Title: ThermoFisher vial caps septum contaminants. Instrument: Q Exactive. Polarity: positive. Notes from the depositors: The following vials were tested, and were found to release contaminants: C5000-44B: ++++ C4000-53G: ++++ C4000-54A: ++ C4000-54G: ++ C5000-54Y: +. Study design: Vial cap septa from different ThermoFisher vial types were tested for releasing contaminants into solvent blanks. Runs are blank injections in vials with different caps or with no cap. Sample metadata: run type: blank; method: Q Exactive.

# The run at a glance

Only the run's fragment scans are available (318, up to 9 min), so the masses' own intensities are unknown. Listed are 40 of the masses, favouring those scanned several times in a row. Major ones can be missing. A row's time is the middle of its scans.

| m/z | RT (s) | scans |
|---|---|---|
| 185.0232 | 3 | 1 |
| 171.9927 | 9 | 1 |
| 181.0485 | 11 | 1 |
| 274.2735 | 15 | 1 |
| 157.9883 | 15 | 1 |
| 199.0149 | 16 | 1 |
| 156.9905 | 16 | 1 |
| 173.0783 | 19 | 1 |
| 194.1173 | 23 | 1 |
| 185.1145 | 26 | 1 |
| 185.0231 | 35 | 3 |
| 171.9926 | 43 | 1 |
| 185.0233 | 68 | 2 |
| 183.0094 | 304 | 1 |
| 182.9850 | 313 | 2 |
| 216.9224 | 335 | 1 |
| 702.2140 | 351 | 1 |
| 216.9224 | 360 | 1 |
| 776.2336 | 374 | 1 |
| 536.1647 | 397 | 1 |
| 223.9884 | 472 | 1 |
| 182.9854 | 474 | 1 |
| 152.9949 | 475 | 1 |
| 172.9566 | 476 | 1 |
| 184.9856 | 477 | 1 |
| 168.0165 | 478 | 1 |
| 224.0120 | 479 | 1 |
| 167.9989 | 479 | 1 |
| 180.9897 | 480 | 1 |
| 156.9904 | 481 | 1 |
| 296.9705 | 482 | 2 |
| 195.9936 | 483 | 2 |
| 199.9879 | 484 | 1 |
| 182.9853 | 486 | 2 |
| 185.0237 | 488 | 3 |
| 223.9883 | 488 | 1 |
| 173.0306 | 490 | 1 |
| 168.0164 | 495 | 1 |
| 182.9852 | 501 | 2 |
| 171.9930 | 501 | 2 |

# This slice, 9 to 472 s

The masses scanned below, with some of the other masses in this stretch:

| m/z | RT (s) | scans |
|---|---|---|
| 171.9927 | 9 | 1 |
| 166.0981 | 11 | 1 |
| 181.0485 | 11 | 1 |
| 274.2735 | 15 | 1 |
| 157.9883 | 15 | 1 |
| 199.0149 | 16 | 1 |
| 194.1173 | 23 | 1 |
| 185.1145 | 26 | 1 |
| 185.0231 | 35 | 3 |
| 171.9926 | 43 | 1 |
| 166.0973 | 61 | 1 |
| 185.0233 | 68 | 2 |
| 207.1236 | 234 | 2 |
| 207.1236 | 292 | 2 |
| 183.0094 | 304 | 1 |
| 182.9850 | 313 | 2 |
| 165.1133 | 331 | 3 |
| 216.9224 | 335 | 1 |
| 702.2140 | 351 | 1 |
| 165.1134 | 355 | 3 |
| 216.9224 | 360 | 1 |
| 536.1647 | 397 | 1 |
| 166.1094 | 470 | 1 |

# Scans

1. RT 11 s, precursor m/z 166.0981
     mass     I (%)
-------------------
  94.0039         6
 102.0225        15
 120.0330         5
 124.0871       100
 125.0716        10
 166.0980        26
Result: C8H12N3O+; most likely C8H11N3O as [M+H]+. No structure assigned. Class: Organonitrogen compounds.
Peaks: 94.0039 = C3N3O+ (C5H12 lost) | 124.0871 = C6H10N3+ (C2H2O lost) | 125.0716 = C6H9N2O+ (C2H3N lost) | 166.0980 = C8H12N3O+ precursor

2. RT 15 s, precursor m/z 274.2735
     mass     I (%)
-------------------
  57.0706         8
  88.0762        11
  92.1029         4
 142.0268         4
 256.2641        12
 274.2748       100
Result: C16H36NO2+; most likely C16H35NO2 as [M+H]+. No structure assigned.
Peaks: 57.0706 = C4H9+ | 88.0762 = C4H10NO+ | 256.2641 = C16H34NO+ (H2O lost) | 274.2748 = C16H36NO2+ precursor
Chance of each structure: Lauryldiethanolamine, CCCCCCCCCCCCN(CCO)CCO as [M+H]+ 0.34 | Palmitic acid, CCCCCCCCCCCCCCCC(=O)O as [M+NH4]+ 0.15 | not listed 0.51

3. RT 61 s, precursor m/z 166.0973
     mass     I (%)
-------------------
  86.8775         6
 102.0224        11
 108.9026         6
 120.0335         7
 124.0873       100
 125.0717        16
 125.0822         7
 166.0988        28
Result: C8H12N3O+; most likely C8H11N3O as [M+H]+. No structure assigned. Class: Organonitrogen compounds.
Peaks: 124.0873 = C6H10N3+ (C2H2O lost) | 125.0717 = C6H9N2O+ (C2H3N lost) | 166.0988 = C8H12N3O+ precursor
Chance of each structure for C8H11N3O [M+H]+: N-(2,5-dimethylpyrimidin-4-yl)acetamide, CC(=O)Nc1nc(C)ncc1C (in silico) 0.08 | N-(2,6-dimethylpyrimidin-4-yl)acetamide, CC(=O)Nc1cc(C)nc(C)n1 (in silico) 0.06 | N-(4,6-dimethylpyrimidin-2-yl)acetamide, CC(=O)Nc1nc(C)cc(C)n1 0.06 | not listed 0.80

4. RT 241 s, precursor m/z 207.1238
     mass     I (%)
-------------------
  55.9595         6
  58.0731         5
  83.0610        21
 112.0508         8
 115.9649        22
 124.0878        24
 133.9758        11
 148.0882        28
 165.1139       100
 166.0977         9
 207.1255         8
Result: The ion is C10H15N4O+.
Peaks: 83.0610 = C4H7N2+ | 112.0508 = C4H6N3O+ (C6H9N lost) | 124.0878 = C6H10N3+ (C4H5NO lost) | 148.0882 = C8H10N3+ (C2H5NO lost) | 165.1139 = C8H13N4+ (C2H2O lost) | 166.0977 = C8H12N3O+ (C2H3N lost) | 207.1255 = C10H15N4O+ precursor

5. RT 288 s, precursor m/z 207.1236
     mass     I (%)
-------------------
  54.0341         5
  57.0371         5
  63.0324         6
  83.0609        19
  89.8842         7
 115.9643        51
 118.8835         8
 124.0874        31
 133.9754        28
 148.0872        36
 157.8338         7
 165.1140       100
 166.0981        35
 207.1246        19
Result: The ion is C10H15N4O+.
Peaks: 54.0341 = C3H4N+ | 83.0609 = C4H7N2+ | 124.0874 = C6H10N3+ (C4H5NO lost) | 148.0872 = C8H10N3+ (C2H5NO lost) | 165.1140 = C8H13N4+ (C2H2O lost) | 166.0981 = C8H12N3O+ (C2H3N lost) | 207.1246 = C10H15N4O+ precursor

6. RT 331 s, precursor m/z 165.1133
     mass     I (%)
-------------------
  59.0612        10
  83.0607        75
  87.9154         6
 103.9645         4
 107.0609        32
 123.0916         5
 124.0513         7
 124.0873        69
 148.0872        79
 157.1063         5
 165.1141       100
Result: The ion is C8H13N4+.
Peaks: 59.0612 = C2H7N2+ | 83.0607 = C4H7N2+ (C4H6N2 lost) | 107.0609 = C6H7N2+ (C2H6N2 lost) | 123.0916 = C7H11N2+ (CH2N2 lost) | 124.0873 = C6H10N3+ (C2H3N lost) | 148.0872 = C8H10N3+ (NH3 lost) | 165.1141 = C8H13N4+ precursor

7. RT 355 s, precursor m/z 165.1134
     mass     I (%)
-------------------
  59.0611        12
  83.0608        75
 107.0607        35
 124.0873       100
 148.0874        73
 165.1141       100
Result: The ion is C8H13N4+.
Peaks: 59.0611 = C2H7N2+ | 83.0608 = C4H7N2+ (C4H6N2 lost) | 107.0607 = C6H7N2+ (C2H6N2 lost) | 124.0873 = C6H10N3+ (C2H3N lost) | 148.0874 = C8H10N3+ (NH3 lost) | 165.1141 = C8H13N4+ precursor

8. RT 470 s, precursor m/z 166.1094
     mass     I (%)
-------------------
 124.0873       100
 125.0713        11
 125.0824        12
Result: C7H12N5+; most likely C7H11N5 as [M+H]+. No structure assigned.
Peaks: 124.0873 = C6H10N3+ (CH2N2 lost) | 125.0824 = C5H9N4+ (C2H3N lost)
Chance of each structure for C7H11N5 [M+H]+: 2-(4,6-dimethylpyrimidin-2-yl)guanidine, Cc1cc(C)nc(N=C(N)N)n1 0.21 | 2-(2,6-dimethylpyrimidin-4-yl)guanidine, Cc1cc(N=C(N)N)nc(C)n1 0.08 | not listed 0.71

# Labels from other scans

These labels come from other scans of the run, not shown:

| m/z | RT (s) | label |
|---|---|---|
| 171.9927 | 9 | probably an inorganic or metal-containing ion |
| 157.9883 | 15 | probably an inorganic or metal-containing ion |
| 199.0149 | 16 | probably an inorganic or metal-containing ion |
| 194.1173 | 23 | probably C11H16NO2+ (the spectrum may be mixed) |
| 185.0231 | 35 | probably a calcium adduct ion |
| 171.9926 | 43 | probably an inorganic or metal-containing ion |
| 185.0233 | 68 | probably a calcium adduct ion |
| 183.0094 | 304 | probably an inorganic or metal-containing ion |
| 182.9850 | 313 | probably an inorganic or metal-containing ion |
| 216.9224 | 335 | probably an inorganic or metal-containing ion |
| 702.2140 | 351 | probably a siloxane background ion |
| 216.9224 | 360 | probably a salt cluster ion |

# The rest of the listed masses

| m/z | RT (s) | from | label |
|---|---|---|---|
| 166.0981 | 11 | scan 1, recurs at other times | probably C8H11N3O [M+H]+ (perhaps background, or a peak's tail) |
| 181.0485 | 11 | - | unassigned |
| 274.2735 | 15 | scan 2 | probably C16H35NO2 [M+H]+ |
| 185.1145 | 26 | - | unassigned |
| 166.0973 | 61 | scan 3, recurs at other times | probably C8H11N3O [M+H]+ (perhaps background, or a peak's tail) |
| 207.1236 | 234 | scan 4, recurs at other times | C10H15N4O+ (perhaps background, or a peak's tail) |
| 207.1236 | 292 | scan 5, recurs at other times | C10H15N4O+ (perhaps background, or a peak's tail) |
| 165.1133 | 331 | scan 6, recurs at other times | C8H13N4+ (perhaps background, or a peak's tail) |
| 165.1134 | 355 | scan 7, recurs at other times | C8H13N4+ (perhaps background, or a peak's tail) |
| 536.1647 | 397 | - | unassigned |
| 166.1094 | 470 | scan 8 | probably C7H11N5 [M+H]+ |